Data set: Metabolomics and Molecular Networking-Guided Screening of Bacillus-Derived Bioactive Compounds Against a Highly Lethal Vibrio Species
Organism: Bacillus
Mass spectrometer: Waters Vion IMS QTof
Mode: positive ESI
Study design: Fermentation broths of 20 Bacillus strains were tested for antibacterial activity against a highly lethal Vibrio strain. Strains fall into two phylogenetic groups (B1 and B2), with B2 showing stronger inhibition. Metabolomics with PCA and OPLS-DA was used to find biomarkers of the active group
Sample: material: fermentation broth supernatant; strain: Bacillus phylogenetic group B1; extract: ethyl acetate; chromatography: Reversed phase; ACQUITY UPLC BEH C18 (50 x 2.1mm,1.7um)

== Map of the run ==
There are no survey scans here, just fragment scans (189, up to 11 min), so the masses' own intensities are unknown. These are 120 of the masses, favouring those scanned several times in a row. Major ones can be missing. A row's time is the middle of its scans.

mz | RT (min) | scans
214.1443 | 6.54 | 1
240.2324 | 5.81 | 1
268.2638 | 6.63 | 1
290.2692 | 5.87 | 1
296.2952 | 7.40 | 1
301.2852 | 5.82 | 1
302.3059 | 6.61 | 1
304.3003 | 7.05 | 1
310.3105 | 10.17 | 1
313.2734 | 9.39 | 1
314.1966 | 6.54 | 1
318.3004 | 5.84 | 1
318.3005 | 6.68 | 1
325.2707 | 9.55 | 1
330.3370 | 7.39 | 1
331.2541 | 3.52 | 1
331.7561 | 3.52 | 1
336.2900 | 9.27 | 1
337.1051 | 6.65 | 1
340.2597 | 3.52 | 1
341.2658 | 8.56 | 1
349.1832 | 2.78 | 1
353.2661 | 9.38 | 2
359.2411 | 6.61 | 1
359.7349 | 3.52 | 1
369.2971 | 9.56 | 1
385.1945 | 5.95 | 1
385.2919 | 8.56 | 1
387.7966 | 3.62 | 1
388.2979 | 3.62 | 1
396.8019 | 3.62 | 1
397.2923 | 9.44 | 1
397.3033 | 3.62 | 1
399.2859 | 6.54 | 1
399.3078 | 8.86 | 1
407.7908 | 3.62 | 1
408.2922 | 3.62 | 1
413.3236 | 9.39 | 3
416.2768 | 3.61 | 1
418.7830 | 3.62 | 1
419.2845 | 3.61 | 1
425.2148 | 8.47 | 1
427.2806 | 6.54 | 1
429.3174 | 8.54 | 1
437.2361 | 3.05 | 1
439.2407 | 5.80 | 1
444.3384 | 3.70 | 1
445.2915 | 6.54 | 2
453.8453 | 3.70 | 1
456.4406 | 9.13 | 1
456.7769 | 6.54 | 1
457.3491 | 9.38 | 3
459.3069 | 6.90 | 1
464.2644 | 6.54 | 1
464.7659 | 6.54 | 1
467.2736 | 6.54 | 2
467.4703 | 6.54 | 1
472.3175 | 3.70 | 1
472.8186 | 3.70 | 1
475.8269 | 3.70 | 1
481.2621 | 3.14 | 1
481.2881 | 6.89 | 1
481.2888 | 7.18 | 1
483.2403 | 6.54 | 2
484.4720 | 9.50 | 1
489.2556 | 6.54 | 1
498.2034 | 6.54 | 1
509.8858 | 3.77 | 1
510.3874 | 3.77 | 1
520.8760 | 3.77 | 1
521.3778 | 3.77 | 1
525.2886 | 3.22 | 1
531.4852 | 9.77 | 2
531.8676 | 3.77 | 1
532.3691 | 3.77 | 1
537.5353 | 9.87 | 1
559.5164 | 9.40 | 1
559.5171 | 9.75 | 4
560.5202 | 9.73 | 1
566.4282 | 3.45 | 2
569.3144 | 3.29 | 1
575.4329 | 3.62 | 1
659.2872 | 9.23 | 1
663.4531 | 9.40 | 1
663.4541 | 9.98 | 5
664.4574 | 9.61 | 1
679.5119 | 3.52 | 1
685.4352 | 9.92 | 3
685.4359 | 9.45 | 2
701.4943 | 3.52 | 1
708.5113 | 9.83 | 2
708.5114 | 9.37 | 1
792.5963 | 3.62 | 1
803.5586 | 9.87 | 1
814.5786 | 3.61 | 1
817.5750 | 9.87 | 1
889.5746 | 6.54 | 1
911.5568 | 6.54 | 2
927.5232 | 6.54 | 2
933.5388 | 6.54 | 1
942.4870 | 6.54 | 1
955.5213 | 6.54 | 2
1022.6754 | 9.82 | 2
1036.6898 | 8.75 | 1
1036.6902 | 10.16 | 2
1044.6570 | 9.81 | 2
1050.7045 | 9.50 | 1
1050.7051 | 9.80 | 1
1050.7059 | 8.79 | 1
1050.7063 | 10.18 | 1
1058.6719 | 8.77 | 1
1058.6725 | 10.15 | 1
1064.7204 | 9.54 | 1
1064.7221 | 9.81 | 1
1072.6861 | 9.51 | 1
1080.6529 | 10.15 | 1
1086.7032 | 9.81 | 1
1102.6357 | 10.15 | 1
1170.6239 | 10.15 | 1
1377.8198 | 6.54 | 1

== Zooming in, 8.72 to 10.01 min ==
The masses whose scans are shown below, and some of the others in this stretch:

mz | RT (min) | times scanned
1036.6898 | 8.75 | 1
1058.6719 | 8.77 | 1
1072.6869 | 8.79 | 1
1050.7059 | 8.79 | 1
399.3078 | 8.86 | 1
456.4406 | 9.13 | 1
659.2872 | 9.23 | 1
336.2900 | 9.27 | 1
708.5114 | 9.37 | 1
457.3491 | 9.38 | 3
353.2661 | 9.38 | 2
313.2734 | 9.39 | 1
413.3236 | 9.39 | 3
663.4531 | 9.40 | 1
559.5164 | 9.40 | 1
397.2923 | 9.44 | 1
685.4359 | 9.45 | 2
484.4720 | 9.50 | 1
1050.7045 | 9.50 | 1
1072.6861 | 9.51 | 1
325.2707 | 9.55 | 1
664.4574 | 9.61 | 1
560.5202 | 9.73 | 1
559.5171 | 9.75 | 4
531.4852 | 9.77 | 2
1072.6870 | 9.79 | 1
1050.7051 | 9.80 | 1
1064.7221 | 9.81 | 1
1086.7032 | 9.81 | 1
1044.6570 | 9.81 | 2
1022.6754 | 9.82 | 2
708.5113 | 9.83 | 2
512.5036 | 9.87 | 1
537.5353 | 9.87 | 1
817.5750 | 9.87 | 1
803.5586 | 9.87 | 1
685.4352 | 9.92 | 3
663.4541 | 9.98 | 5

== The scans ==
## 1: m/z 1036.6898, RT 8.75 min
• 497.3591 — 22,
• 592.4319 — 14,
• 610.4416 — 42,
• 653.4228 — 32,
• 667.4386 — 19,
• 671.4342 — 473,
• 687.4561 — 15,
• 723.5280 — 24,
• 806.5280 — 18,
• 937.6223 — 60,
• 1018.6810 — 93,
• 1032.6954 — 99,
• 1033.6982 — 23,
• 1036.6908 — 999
Likely formula C53H93N7O13 ([M+H]+, ion C53H94N7O13+). Class: Peptidomimetics.
Peaks:
1036.6908 C53H94N7O13+ precursor
1018.6810 C53H92N7O12+ (H2O lost)
937.6223 C48H85N6O12+ (C5H9NO lost)

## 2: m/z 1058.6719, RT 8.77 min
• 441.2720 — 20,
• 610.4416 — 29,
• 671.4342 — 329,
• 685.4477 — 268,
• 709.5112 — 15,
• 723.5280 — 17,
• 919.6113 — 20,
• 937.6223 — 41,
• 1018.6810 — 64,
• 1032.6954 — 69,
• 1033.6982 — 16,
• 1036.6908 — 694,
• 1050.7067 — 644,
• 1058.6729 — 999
Elutes with scan 1, and together they fit one molecule, C53H93N7O13, as [M+H]+ there and [M+Na]+ here. The ion is then C53H93N7NaO13+.

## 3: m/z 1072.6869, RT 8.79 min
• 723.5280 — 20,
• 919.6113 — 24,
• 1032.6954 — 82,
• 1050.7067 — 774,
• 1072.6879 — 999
Ion formula C54H95N7NaO13+; adduct and structure open. Another ion of the same compound would help confirm this.

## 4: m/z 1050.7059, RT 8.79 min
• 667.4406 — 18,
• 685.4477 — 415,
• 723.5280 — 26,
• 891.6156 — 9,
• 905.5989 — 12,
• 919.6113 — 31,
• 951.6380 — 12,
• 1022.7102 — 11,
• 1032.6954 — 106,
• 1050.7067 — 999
[M+H]+ of C54H95N7O13; a weak lead is CCC(C)CCCCCCCCCC1CC(=O)NC(CC(=O)O)C(=O)NC(CC(C)C)C(=O)NC(CC(C)C)C(=O)NC(C(C)C)C(=O)NC(CCC(=O)O)C(=O)NC(CC(C)C)C(=O)NC(CC(C)C)C(=O)O1 or something close to it. Class: Peptidomimetics.
Peaks:
1050.7067 C54H96N7O13+ precursor
1032.6954 C54H94N7O12+ (H2O lost)

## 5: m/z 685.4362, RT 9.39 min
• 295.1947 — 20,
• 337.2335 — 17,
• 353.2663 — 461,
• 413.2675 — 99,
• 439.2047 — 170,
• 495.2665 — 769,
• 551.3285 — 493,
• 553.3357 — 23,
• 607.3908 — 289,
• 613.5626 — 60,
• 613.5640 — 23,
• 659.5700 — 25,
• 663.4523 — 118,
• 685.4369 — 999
Tentatively Tris(2,4-di-tert-butylphenyl)phosphate, CC(C)(C)c1ccc(OP(=O)(Oc2ccc(C(C)(C)C)cc2C(C)(C)C)Oc2ccc(C(C)(C)C)cc2C(C)(C)C)c(C(C)(C)C)c1 (C42H63O4P, [M+Na]+).
Chance of each structure for C42H63O4P [M+Na]+:
Tris(2,4-di-tert-butylphenyl)phosphate, CC(C)(C)c1ccc(OP(=O)(Oc2ccc(C(C)(C)C)cc2C(C)(C)C)Oc2ccc(C(C)(C)C)cc2C(C)(C)C)c(C(C)(C)C)c1 60%
tris(3,5-ditert-butylphenyl) phosphate, CC(C)(C)c1cc(OP(=O)(Oc2cc(C(C)(C)C)cc(C(C)(C)C)c2)Oc2cc(C(C)(C)C)cc(C(C)(C)C)c2)cc(C(C)(C)C)c1 5%
other 35%
Peaks:
685.4369 C42H63NaO4P+ precursor
495.2665 C30H40O4P+
439.2047 C26H32O4P+

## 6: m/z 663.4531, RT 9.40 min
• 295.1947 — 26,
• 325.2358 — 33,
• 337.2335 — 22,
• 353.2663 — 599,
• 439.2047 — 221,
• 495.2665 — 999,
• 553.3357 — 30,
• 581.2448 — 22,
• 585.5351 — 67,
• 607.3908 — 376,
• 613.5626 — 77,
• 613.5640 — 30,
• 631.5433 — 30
Comes out with scan 5, and the two masses fit one molecule, C42H63O4P, as [M+Na]+ there and [M+H]+ here. That would make the ion C42H64O4P+.
Chance of each structure for C42H63O4P [M+H]+:
Tris(2,4-di-tert-butylphenyl)phosphate, CC(C)(C)c1ccc(OP(=O)(Oc2ccc(C(C)(C)C)cc2C(C)(C)C)Oc2ccc(C(C)(C)C)cc2C(C)(C)C)c(C(C)(C)C)c1 31%
tris[3,5-di(butan-2-yl)phenyl] phosphate, CCC(C)c1cc(OP(=O)(Oc2cc(C(C)CC)cc(C(C)CC)c2)Oc2cc(C(C)CC)cc(C(C)CC)c2)cc(C(C)CC)c1 7%
other 62%
Peaks:
607.3908 C38H56O4P+ (C4H8 lost)
495.2665 C30H40O4P+
439.2047 C26H32O4P+

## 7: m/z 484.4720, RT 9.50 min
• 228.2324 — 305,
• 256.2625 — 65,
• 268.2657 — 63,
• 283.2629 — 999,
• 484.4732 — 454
Ion formula probably C30H62NO3+.
Peaks:
484.4732 C30H62NO3+ precursor
283.2629 C18H35O2+
256.2625 C16H34NO+
228.2324 C14H30NO+

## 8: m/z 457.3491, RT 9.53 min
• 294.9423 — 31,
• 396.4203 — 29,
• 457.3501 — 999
Ion formula probably C24H50NaO6+. This scan alone may not settle the call.

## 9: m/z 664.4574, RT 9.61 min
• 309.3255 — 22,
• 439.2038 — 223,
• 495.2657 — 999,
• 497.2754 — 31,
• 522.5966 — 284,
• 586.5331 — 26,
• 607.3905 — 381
Tentatively Tris(2,4-di-tert-butylphenyl)phosphate, CC(C)(C)c1ccc(OP(=O)(Oc2ccc(C(C)(C)C)cc2C(C)(C)C)Oc2ccc(C(C)(C)C)cc2C(C)(C)C)c(C(C)(C)C)c1 (C42H63O4P, [M+H]+). The selected precursor is its M+1 isotope peak.

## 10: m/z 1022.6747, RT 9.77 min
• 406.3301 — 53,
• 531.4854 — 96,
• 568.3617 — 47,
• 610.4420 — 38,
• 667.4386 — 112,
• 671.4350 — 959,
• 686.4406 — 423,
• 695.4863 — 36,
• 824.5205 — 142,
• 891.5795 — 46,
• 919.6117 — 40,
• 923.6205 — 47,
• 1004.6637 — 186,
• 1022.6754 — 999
Likely Surfactin B, CC(C)CCCCCCCCC1CC(=O)NC(CCC(=O)O)C(=O)NC(CC(C)C)C(=O)NC(CC(C)C)C(=O)NC(C(C)C)C(=O)NC(CC(=O)O)C(=O)NC(CC(C)C)C(=O)NC(CC(C)C)C(=O)O1 or a close isomer (C52H91N7O13, [M+H]+). Class: Peptidomimetics.
Peaks:
1022.6754 C52H92N7O13+ precursor
1004.6637 C52H90N7O12+ (H2O lost)
919.6117 C48H83N6O11+

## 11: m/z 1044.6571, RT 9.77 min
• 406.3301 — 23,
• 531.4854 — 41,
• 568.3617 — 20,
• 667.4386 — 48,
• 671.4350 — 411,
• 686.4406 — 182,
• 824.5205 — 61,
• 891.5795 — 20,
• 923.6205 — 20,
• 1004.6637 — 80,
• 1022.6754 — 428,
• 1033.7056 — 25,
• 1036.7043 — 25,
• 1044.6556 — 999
Appears at about the same time as scan 10, and together they fit one molecule, C52H91N7O13, as [M+H]+ there and [M+Na]+ here. That would make the ion C52H91N7NaO13+.

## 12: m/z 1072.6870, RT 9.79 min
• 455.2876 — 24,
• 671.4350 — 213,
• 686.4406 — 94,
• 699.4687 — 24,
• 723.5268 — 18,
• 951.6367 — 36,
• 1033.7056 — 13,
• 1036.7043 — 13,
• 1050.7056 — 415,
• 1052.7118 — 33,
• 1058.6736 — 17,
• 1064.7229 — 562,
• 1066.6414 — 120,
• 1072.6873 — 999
Ion formula C54H95N7NaO13+; adduct and structure open. Another ion of the same compound would help confirm this.

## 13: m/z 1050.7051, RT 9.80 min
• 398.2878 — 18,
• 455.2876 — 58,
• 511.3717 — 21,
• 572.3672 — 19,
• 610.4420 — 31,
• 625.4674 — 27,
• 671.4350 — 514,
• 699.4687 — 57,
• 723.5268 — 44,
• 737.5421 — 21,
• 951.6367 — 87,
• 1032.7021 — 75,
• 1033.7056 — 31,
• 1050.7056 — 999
[M+H]+ of C54H95N7O13; a weak lead is CCCC1NC(=O)C(CCC(=O)O)NC(=O)CC(CCCCCCCCCCCC(C)C)OC(=O)C(C(C)C)NC(=O)C(CC(C)C)NC(=O)C(CC(=O)O)NC(=O)C(CC(C)C)NC(=O)C(CC(C)C)NC1=O or something close to it. Class: Peptidomimetics.
Peaks:
1050.7056 C54H96N7O13+ precursor
951.6367 C49H87N6O12+ (C5H9NO lost)

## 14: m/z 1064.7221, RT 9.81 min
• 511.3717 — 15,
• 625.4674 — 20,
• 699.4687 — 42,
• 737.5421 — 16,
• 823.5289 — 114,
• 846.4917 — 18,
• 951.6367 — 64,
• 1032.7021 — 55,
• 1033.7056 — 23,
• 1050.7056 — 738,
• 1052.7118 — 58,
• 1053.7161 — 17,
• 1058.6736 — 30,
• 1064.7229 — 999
Ion formula probably C55H98N7O13+. Class: Peptidomimetics. This scan alone may not settle the call.
Peaks:
1064.7229 C55H98N7O13+ precursor
1050.7056 C54H96N7O13+ (CH2 lost)
823.5289 C44H75N2O12+

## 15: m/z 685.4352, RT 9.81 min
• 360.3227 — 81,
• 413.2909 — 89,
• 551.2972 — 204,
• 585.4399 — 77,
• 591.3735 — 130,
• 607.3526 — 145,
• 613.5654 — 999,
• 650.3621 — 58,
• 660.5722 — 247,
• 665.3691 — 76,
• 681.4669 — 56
Ion formula C42H63NaO4P+; adduct and structure open. Another ion of the same compound would help confirm this. Much of the strong signal is not assigned to this ion.

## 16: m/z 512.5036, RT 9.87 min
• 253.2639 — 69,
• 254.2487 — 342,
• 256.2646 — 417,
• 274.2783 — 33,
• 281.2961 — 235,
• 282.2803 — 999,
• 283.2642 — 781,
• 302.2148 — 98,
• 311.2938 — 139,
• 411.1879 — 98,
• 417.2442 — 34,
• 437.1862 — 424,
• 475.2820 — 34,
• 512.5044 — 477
Ion formula C32H66NO3+; adduct and structure open. This scan alone may not settle the call.
Peaks:
512.5044 C32H66NO3+ precursor
311.2938 C20H39O2+
283.2642 C18H35O2+
282.2803 C18H36NO+
256.2646 C16H34NO+
254.2487 C16H32NO+

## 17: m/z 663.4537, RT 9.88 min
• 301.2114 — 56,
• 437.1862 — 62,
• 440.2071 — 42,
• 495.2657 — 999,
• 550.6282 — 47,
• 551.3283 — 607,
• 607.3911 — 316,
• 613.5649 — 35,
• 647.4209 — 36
Likely Tris(2,4-di-tert-butylphenyl)phosphate, CC(C)(C)c1ccc(OP(=O)(Oc2ccc(C(C)(C)C)cc2C(C)(C)C)Oc2ccc(C(C)(C)C)cc2C(C)(C)C)c(C(C)(C)C)c1 (C42H63O4P, [M+H]+). Class: Organic phosphoric acids and derivatives.
Chance of each structure for C42H63O4P [M+H]+:
Tris(2,4-di-tert-butylphenyl)phosphate, CC(C)(C)c1ccc(OP(=O)(Oc2ccc(C(C)(C)C)cc2C(C)(C)C)Oc2ccc(C(C)(C)C)cc2C(C)(C)C)c(C(C)(C)C)c1 78%
tris(3,5-ditert-butylphenyl) phosphate, CC(C)(C)c1cc(OP(=O)(Oc2cc(C(C)(C)C)cc(C(C)(C)C)c2)Oc2cc(C(C)(C)C)cc(C(C)(C)C)c2)cc(C(C)(C)C)c1 4%
other 18%
Peaks:
607.3911 C38H56O4P+ (C4H8 lost)
551.3283 C34H48O4P+
495.2657 C30H40O4P+
437.1862 C26H30O4P+

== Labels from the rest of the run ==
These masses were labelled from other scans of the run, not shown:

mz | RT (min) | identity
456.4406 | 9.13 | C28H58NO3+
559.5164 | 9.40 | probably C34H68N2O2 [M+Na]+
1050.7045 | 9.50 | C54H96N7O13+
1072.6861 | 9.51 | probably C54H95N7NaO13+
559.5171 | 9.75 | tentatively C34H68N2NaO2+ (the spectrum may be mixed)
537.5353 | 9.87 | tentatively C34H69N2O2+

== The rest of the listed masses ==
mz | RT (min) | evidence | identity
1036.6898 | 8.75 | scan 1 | probably C53H93N7O13 [M+H]+
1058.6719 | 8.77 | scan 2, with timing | probably [M+Na]+ of the molecule that gives 1036.6898 (C53H93N7O13)
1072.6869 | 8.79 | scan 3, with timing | probably [M+Na]+ of the molecule that gives 1050.7059 (C54H95N7O13)
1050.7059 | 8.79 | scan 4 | tentatively CCC(C)CCCCCCCCCC1CC(=O)NC(CC(=O)O)C(=O)NC(CC(C)C)C(=O)NC(CC(C)C)C(=O)NC(C(C)C)C(=O)NC(CCC(=O)O)C(=O)NC(CC(C)C)C(=O)NC(CC(C)C)C(=O)O1 or an isomer, C54H95N7O13 [M+H]+
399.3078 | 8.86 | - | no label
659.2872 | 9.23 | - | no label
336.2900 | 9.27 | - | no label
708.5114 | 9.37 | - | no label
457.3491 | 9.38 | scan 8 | tentatively C24H50NaO6+
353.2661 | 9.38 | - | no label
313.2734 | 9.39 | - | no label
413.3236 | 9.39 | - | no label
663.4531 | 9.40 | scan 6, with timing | probably [M+H]+ of the molecule that gives 685.4359 (tentatively Tris(2,4-di-tert-butylphenyl)phosphate), usually a lab contaminant
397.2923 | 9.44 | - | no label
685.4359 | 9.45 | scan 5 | tentatively Tris(2,4-di-tert-butylphenyl)phosphate, C42H63O4P [M+Na]+, usually a lab contaminant
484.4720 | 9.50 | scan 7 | tentatively C30H62NO3+
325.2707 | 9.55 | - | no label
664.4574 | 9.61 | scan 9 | perhaps an isotope peak of C42H64O4P+
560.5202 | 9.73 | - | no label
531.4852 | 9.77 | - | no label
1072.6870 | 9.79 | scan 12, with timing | probably [M+Na]+ of the molecule that gives 1050.7051 (C54H95N7O13)
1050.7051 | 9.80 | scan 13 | tentatively CCCC1NC(=O)C(CCC(=O)O)NC(=O)CC(CCCCCCCCCCCC(C)C)OC(=O)C(C(C)C)NC(=O)C(CC(C)C)NC(=O)C(CC(=O)O)NC(=O)C(CC(C)C)NC(=O)C(CC(C)C)NC1=O or an isomer, C54H95N7O13 [M+H]+
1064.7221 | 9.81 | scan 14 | tentatively C55H98N7O13+
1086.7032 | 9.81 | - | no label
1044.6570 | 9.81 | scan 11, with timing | probably [M+Na]+ of the molecule that gives 1022.6754 (likely Surfactin B or an isomer)
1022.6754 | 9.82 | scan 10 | likely Surfactin B or an isomer, C52H91N7O13 [M+H]+
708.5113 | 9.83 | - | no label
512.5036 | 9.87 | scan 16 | probably C32H66NO3+
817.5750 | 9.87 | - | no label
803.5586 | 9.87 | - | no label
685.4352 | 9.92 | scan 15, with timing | probably [M+Na]+ of the molecule that gives 663.4541 (likely Tris(2,4-di-tert-butylphenyl)phosphate), usually a lab contaminant
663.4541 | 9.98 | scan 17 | likely Tris(2,4-di-tert-butylphenyl)phosphate, C42H63O4P [M+H]+, usually a lab contaminant

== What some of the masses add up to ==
- At 8.75 min, 2 masses probably come from one molecule, C53H93N7O13: 1036.6898 [M+H]+ and 1058.6719 [M+Na]+.
- At 8.79 min, 2 masses probably come from one molecule, tentatively CCC(C)CCCCCCCCCC1CC(=O)NC(CC(=O)O)C(=O)NC(CC(C)C)C(=O)NC(CC(C)C)C(=O)NC(C(C)C)C(=O)NC(CCC(=O)O)C(=O)NC(CC(C)C)C(=O)NC(CC(C)C)C(=O)O1 or an isomer (C54H95N7O13): 1050.7059 [M+H]+ and 1072.6869 [M+Na]+.
- At 9.45 min, 2 masses probably come from one molecule, tentatively Tris(2,4-di-tert-butylphenyl)phosphate (C42H63O4P), usually a lab contaminant: 685.4359 [M+Na]+ and 663.4531 [M+H]+.
- At 9.80 min, 2 masses probably come from one molecule, tentatively CCCC1NC(=O)C(CCC(=O)O)NC(=O)CC(CCCCCCCCCCCC(C)C)OC(=O)C(C(C)C)NC(=O)C(CC(C)C)NC(=O)C(CC(=O)O)NC(=O)C(CC(C)C)NC(=O)C(CC(C)C)NC1=O or an isomer (C54H95N7O13): 1050.7051 [M+H]+ and 1072.6870 [M+Na]+.
- At 9.82 min, 2 masses probably come from one molecule, likely Surfactin B or an isomer (C52H91N7O13): 1022.6754 [M+H]+ and 1044.6570 [M+Na]+.
- At 9.98 min, 2 masses probably come from one molecule, likely Tris(2,4-di-tert-butylphenyl)phosphate (C42H63O4P), usually a lab contaminant: 663.4541 [M+H]+ and 685.4352 [M+Na]+.